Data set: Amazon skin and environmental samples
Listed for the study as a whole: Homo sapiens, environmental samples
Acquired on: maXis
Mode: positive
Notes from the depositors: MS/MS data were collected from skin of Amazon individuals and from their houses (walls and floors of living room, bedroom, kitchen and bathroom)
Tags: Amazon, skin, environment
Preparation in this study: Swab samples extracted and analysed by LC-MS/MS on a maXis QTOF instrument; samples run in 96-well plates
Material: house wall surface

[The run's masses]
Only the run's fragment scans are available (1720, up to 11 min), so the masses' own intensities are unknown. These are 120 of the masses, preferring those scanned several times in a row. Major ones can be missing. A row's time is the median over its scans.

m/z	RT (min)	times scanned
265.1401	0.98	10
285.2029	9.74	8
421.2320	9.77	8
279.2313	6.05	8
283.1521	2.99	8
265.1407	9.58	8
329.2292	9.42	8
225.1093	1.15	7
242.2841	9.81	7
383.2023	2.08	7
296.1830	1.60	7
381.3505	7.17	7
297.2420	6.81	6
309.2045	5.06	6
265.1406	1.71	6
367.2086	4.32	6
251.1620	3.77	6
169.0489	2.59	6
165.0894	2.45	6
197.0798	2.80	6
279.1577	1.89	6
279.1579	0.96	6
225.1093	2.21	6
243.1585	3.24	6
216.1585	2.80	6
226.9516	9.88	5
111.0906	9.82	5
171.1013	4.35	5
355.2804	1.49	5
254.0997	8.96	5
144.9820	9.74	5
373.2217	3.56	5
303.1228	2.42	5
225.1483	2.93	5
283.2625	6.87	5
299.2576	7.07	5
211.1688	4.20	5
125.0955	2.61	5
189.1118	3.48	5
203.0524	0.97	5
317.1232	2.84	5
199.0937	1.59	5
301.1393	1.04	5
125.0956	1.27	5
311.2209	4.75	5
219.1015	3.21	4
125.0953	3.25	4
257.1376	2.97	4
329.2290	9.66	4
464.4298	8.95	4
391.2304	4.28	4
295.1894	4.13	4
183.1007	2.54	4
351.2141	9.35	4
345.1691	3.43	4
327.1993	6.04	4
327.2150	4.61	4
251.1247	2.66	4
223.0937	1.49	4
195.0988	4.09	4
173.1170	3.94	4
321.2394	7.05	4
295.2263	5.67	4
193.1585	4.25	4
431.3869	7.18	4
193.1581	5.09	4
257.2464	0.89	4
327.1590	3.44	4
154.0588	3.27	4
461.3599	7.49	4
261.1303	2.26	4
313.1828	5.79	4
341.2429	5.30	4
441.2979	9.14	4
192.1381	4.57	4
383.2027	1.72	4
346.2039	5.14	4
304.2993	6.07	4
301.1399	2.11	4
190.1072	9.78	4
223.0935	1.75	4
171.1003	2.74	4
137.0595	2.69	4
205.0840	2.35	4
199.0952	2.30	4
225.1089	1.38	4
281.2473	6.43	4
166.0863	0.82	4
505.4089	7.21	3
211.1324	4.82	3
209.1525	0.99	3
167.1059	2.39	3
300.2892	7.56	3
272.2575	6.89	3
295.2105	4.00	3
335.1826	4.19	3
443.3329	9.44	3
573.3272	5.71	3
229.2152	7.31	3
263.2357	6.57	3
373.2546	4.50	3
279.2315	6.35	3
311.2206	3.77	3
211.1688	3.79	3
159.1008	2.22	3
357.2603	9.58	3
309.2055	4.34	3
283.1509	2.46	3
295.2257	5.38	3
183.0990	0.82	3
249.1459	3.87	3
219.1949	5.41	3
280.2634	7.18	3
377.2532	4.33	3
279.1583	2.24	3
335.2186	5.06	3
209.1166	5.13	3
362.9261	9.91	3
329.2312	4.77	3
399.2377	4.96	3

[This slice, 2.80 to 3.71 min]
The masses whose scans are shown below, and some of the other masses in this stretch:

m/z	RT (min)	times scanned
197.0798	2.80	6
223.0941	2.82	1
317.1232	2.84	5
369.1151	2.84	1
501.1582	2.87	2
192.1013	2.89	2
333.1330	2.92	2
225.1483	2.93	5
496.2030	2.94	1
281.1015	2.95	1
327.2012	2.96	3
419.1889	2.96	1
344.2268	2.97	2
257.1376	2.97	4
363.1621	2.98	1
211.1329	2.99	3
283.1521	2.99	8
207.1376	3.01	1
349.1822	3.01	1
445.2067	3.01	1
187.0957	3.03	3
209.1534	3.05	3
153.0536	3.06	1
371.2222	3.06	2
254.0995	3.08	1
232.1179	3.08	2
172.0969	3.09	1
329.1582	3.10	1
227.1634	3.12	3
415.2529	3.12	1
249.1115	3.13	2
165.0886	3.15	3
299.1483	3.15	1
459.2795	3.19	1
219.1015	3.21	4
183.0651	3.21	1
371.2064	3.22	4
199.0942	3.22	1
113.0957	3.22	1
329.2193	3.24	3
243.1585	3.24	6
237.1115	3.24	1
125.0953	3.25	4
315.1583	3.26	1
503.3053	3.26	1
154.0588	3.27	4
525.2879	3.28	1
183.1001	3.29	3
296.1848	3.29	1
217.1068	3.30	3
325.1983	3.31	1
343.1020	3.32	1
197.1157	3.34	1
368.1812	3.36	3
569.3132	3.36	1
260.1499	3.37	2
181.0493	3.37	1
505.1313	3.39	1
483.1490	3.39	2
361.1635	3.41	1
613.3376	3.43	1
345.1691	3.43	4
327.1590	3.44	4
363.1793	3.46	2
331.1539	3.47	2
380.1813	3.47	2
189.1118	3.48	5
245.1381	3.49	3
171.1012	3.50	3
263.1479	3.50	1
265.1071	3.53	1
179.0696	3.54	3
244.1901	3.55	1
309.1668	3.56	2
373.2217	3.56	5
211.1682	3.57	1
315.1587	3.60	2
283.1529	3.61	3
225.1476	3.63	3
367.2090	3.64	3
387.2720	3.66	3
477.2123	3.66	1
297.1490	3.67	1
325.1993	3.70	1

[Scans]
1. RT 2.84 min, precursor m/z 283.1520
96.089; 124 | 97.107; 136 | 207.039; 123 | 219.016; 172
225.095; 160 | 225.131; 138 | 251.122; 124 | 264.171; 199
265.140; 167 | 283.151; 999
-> Tentative composition C13H24NaO5+. This scan alone may not settle the call. Some main peaks are unassigned, so the spectrum may be mixed.

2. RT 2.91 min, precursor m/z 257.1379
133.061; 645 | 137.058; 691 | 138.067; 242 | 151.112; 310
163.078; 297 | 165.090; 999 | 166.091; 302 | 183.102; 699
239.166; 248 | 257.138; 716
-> Tentative composition C13H21O5+. Some main peaks are unassigned, so the spectrum may be mixed.

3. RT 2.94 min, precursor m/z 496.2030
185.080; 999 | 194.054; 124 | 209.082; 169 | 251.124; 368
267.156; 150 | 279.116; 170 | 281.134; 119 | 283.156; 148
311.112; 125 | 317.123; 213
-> [M+NH4]+ of C20H30O13; probably Kelampayoside A, COc1cc(OC2OC(COC3OCC(O)(CO)C3O)C(O)C(O)C2O)cc(OC)c1OC or a near isomer. This scan alone may not settle the call. Confidence 0.71.
Peak formulas, by exact mass:
- 317.123 = C14H21O8+
- 283.156 = C18H21NO2+•
- 209.082 = C11H13O4+
- 185.080 = C9H13O4+
Candidates for C20H30O13 [M+NH4]+, with the chance of each:
- Kelampayoside A, COc1cc(OC2OC(COC3OCC(O)(CO)C3O)C(O)C(O)C2O)cc(OC)c1OC (0.40)
- COc1cc(OC2OC(COC3OCC(O)C(O)C3O)C(O)C(O)C2O)cc(OC)c1OC (0.07)
- other (0.53)

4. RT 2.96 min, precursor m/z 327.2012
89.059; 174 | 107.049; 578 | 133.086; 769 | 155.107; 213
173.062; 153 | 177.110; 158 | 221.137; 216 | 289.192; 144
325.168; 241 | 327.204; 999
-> Tentatively heptaethylene glycol, OCCOCCOCCOCCOCCOCCOCCO (C14H30O8, [M+H]+).

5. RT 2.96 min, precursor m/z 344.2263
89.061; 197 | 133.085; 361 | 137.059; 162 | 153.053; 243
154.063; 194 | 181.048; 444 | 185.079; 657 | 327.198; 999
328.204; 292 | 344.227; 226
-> Appears at about the same time as scan 4, and the two masses fit one molecule, C14H30O8, as [M+H]+ there and [M+NH4]+ here. That would make the ion C14H34NO8+.

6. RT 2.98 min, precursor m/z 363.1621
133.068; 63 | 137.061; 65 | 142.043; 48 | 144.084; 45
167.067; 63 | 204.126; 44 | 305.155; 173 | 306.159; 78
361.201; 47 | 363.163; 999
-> Fragments with one fitting formula: 137.061 C8H9O2+.

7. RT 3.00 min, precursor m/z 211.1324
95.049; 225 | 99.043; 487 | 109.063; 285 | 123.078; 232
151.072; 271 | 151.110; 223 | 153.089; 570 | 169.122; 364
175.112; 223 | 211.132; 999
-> Tentative composition C12H19O3+. Some main peaks are unassigned, so the spectrum may be mixed.

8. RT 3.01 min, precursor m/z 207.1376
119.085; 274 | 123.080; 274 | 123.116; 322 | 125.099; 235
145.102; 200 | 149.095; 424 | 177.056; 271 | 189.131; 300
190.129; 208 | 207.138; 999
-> Ion formula C13H19O2+; adduct and structure open.

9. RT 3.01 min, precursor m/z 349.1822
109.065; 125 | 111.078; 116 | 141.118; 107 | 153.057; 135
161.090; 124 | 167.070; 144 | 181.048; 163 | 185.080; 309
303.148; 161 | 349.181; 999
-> Appears at about the same time as scan 4, and together they fit one molecule, C14H30O8, as [M+H]+ there and [M+Na]+ here. That would make the ion C14H30NaO8+.

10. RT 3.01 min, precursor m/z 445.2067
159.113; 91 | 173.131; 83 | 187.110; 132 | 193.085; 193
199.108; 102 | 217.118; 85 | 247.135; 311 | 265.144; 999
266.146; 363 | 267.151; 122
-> Tentatively dihydrophaseic acid 4-O-glucoside, CC(C=CC1(O)C2(C)COC1(C)CC(OC1OC(CO)C(O)C(O)C1O)C2)=CC(=O)O or a related isomer (C21H32O10, [M+H]+). Confidence 0.54.
Peak formulas, by exact mass:
- 265.144 = C15H21O4+
- 193.085 = C11H13O3+

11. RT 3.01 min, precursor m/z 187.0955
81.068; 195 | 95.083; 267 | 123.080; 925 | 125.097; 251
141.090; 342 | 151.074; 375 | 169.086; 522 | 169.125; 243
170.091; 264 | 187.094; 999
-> Precursor loses H2O to 169.086, 2 H2O to 151.074, CH2O2 to 141.090, CH2O2 + H2O to 123.080.

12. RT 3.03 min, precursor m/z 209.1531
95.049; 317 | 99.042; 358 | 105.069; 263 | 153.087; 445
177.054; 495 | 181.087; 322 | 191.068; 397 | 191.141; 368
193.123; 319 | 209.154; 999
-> Tentative composition C13H21O2+. Some main peaks are unassigned, so the spectrum may be mixed.

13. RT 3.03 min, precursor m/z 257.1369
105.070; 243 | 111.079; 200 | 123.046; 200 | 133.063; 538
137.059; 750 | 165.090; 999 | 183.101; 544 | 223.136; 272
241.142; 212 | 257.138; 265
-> Tentative composition C13H21O5+. This scan alone may not settle the call. Confidence 0.71.
Peak formulas, by exact mass:
- 257.138 = C13H21O5+ precursor
- 183.101 = C10H15O3+ (loss of C3H6O2)
- 165.090 = C10H13O2+ (loss of C3H8O3)
- 137.059 = C8H9O2+
- 105.070 = C8H9+

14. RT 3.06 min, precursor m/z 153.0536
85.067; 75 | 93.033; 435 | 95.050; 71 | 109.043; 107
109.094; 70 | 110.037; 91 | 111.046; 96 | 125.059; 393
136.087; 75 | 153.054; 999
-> Precursor loses CO to 125.059, C2H4O2 to 93.033. Fragments with one fitting formula: 95.050 C6H7O+.

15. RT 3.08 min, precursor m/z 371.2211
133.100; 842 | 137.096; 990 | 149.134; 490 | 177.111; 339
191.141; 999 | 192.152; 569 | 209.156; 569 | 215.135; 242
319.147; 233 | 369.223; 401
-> Unassigned.

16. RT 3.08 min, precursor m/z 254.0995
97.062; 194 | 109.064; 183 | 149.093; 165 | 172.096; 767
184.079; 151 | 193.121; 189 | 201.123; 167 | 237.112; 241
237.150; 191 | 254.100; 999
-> Tentative composition C10H17NNaO5+. Another ion of the same compound would help confirm this.

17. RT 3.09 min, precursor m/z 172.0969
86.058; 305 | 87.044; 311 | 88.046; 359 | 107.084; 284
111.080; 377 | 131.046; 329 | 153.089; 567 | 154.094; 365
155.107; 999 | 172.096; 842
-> Tentative composition C8H14NO3+. Some main peaks are unassigned, so the spectrum may be mixed.

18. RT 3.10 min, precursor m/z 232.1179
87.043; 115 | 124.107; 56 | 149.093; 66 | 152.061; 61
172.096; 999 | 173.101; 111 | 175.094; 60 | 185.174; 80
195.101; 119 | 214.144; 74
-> Likely formula C10H17NO5 ([M+H]+, ion C10H18NO5+). Confidence 0.81.
Peak formulas, by exact mass:
- 172.096 = C8H14NO3+ (loss of C2H4O2)
- 87.043 = C4H7O2+

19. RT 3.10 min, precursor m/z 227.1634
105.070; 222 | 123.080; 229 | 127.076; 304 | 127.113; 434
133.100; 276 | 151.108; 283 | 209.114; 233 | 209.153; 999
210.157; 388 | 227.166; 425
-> Tentative composition C13H23O3+.

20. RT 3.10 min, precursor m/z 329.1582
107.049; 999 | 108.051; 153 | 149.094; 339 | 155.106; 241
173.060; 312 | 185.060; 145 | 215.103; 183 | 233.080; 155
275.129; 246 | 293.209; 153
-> Tentative composition C16H25O7+. This scan alone may not settle the call.

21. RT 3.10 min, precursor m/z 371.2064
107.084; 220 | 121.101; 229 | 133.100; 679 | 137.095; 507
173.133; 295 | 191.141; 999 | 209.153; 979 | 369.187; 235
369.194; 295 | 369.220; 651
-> Tentative composition C19H31O7+. Some main peaks are unassigned, so the spectrum may be mixed.

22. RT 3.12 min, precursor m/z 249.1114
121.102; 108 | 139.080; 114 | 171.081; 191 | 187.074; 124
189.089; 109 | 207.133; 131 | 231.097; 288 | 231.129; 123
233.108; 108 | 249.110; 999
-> Ion formula C14H17O4+; adduct and structure open. This scan alone may not settle the call.

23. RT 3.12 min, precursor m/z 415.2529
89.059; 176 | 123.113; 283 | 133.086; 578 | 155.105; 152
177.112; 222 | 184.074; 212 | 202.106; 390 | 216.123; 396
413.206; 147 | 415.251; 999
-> Fragments with one fitting formula: 89.059 C4H9O2+. Often a marker: 89.059 (polyethylene glycol unit); isomers are possible.

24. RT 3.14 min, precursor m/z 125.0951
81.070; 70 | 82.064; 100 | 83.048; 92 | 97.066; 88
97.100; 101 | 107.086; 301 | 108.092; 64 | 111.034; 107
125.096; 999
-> Precursor loses H2O to 107.086, CO to 97.100, C3H6 to 83.048. Fragments with one fitting formula: 107.086 C8H11+, 97.066 C6H9O+, 82.064 C5H8N+, 81.070 C6H9+.

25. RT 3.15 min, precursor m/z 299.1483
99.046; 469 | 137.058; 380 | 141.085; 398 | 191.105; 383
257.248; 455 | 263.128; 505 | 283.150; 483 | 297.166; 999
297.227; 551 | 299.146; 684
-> Precursor loses 2 H2O to 263.128.

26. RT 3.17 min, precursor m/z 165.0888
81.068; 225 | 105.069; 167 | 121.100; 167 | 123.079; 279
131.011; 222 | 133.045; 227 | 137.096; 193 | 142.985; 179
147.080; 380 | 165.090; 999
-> Precursor loses C2H2O to 123.079, CO2 to 121.100, C2H4O2 to 105.069.

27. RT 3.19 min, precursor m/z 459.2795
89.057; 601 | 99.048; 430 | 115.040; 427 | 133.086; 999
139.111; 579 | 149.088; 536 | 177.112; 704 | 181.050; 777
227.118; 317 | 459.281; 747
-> Ion formula C20H43O11+; adduct and structure open. This scan alone may not settle the call.

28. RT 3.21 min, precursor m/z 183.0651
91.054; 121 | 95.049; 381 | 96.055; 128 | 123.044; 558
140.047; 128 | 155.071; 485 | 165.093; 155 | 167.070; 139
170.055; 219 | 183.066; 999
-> Ion formula C9H11O4+; adduct and structure open.

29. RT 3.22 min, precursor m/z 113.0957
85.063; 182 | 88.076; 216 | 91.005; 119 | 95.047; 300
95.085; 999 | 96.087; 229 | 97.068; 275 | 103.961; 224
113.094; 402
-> Tentative composition C7H13O+. This scan alone may not settle the call.

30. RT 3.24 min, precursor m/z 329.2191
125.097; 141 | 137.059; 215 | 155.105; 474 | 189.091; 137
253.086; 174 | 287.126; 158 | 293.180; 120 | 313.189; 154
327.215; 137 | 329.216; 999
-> Not annotated.

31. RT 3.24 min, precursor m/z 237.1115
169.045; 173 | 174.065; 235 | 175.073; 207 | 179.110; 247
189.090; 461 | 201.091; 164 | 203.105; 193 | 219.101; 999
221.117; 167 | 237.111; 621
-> Tentative composition C13H17O4+.

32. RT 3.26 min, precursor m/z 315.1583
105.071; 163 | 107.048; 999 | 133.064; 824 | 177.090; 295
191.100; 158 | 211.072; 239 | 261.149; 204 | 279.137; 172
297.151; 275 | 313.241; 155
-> Likely formula C19H22O4 ([M+H]+, ion C19H23O4+).

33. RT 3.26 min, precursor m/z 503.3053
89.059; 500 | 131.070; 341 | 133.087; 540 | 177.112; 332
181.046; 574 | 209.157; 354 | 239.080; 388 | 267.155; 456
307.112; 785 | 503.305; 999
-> Ion formula C22H47O12+; adduct and structure open. This scan alone may not settle the call. Some main peaks are unassigned, so the spectrum may be mixed.

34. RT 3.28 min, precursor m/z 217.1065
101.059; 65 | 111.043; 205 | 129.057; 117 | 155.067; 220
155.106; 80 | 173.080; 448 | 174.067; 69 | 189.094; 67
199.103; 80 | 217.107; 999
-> Tentative composition C10H17O5+. This scan alone may not settle the call.

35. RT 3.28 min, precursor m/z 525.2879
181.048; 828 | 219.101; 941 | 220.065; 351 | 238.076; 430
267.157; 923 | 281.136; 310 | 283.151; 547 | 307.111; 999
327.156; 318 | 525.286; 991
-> Ion formula C22H46NaO12+; adduct and structure open. Confidence 0.92. Likely class: Organooxygen compounds. Another ion of the same compound would help confirm this.
Peak formulas, by exact mass:
- 525.286 = C22H46NaO12+ precursor
- 219.101 = C13H15O3+

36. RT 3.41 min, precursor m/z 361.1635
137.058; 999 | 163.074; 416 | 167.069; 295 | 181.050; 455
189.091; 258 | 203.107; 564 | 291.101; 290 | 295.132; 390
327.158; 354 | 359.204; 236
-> Tentative composition C20H25O6+. This scan alone may not settle the call.

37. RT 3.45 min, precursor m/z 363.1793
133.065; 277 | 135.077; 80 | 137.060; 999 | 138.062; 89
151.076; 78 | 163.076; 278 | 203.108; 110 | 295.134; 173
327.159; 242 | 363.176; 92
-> Ion formula C20H27O6+; adduct and structure open. Confidence 1.00.
Peak formulas, by exact mass:
- 363.176 = C20H27O6+ precursor
- 327.159 = C20H23O4+ (loss of 2 H2O)
- 295.134 = C19H19O3+
- 203.108 = C13H15O2+
- 163.076 = C10H11O2+
- 151.076 = C9H11O2+
- 137.060 = C8H9O2+
- 133.065 = C9H9O+

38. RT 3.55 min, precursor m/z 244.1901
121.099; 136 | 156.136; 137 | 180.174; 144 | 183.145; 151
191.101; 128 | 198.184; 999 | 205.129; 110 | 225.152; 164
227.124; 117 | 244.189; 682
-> Tentative composition C13H26NO3+. Confidence 0.82. Likely class: Carboxylic acids and derivatives.
Peak formulas, by exact mass:
- 244.189 = C13H26NO3+ precursor
- 198.184 = C12H24NO+ (loss of CH2O2)
- 180.174 = C12H22N+ (loss of CH2O2 + H2O)

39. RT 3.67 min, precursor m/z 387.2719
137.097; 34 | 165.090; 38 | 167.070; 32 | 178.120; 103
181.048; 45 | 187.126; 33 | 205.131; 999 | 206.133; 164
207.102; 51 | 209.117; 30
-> Ion formula C20H36N4NaO2+; adduct and structure open. Confidence 0.98.
Peak formulas, by exact mass:
- 205.131 = C10H18N2NaO+
- 178.120 = C9H17NNaO+

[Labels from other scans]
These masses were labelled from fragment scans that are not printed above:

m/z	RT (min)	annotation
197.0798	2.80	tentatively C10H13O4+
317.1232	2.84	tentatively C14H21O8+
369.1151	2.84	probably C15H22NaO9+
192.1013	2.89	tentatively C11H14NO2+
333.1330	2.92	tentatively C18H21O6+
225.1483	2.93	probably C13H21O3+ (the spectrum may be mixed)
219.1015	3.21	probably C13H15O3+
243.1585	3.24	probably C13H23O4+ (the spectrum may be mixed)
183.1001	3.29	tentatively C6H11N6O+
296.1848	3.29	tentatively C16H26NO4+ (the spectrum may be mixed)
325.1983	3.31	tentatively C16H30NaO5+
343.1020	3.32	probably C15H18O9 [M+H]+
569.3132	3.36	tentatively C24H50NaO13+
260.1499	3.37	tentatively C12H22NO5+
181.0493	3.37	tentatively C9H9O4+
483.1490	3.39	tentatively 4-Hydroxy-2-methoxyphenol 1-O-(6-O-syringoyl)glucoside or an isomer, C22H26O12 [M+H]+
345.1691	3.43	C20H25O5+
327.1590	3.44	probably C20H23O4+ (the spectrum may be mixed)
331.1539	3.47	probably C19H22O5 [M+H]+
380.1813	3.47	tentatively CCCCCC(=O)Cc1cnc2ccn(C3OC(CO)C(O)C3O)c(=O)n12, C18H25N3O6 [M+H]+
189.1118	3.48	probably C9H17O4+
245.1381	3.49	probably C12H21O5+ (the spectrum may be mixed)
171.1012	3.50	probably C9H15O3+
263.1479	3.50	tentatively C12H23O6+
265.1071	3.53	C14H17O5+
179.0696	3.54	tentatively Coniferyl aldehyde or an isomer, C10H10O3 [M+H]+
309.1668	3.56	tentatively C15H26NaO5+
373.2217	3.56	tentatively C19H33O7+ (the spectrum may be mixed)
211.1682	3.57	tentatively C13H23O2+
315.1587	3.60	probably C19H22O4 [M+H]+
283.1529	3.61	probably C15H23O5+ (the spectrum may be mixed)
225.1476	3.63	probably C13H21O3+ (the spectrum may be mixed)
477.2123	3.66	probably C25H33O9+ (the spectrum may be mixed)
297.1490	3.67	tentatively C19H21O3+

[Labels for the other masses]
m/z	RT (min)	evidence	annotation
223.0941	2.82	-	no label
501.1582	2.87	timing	probably [M+Na]+ of the molecule that gives 496.2030 (likely Kelampayoside A or an isomer)
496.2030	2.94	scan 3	likely Kelampayoside A or an isomer, C20H30O13 [M+NH4]+
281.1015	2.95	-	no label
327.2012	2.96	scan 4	tentatively heptaethylene glycol, C14H30O8 [M+H]+, usually a lab contaminant
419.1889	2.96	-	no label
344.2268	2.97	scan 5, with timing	probably [M+NH4]+ of the molecule that gives 327.2012 (tentatively heptaethylene glycol), usually a lab contaminant
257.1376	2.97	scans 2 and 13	tentatively C13H21O5+ (the spectrum may be mixed)
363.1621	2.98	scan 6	no label
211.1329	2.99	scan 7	tentatively C12H19O3+ (the spectrum may be mixed)
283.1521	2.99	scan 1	tentatively C13H24NaO5+ (the spectrum may be mixed)
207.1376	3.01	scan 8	probably C13H19O2+
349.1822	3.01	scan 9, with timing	probably [M+Na]+ of the molecule that gives 327.2012 (tentatively heptaethylene glycol), usually a lab contaminant
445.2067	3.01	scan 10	tentatively dihydrophaseic acid 4-O-glucoside or an isomer, C21H32O10 [M+H]+
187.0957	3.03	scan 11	no label
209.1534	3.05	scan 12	tentatively C13H21O2+ (the spectrum may be mixed)
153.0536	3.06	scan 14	no label
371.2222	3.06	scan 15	no label
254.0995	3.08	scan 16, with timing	probably [M+Na]+ of the molecule that gives 232.1179 (C10H17NO5)
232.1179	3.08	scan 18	probably C10H17NO5 [M+H]+
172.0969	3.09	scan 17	tentatively C8H14NO3+ (the spectrum may be mixed)
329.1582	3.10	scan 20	tentatively C16H25O7+
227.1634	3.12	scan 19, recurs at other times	tentatively C13H23O3+ (perhaps background, or a peak's tail)
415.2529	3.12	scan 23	no label
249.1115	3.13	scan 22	probably C14H17O4+
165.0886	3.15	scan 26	no label
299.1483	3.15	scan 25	no label
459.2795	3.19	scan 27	probably C20H43O11+
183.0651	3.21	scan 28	probably C9H11O4+
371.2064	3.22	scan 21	tentatively C19H31O7+ (the spectrum may be mixed)
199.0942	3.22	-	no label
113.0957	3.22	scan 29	tentatively C7H13O+
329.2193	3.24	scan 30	no label
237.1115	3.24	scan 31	tentatively C13H17O4+
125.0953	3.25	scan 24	no label
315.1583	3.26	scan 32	probably C19H22O4 [M+H]+
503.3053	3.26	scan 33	probably C22H47O12+ (the spectrum may be mixed)
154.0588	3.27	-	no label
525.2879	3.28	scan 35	probably C22H46NaO12+
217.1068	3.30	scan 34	tentatively C10H17O5+
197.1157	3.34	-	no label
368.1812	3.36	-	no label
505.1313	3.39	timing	probably [M+Na]+ of the molecule that gives 483.1490 (C22H26O12)
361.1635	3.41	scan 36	tentatively C20H25O6+
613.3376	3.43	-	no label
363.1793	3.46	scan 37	C20H27O6+
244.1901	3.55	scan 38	tentatively C13H26NO3+
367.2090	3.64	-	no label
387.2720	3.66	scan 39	C20H36N4NaO2+
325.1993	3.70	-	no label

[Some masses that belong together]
- At 2.94 min, 2 masses probably come from one molecule, likely Kelampayoside A or an isomer (C20H30O13): 496.2030 [M+NH4]+ and 501.1582 [M+Na]+.
- At 2.96 min, 3 masses probably come from one molecule, tentatively heptaethylene glycol (C14H30O8), usually a lab contaminant: 327.2012 [M+H]+, 349.1822 [M+Na]+ and 344.2268 [M+NH4]+.
- At 3.08 min, 2 masses probably come from one molecule, C10H17NO5: 232.1179 [M+H]+ and 254.0995 [M+Na]+.
- At 3.39 min, 2 masses probably come from one molecule, tentatively 4-Hydroxy-2-methoxyphenol 1-O-(6-O-syringoyl)glucoside or an isomer (C22H26O12): 483.1490 [M+H]+ and 505.1313 [M+Na]+.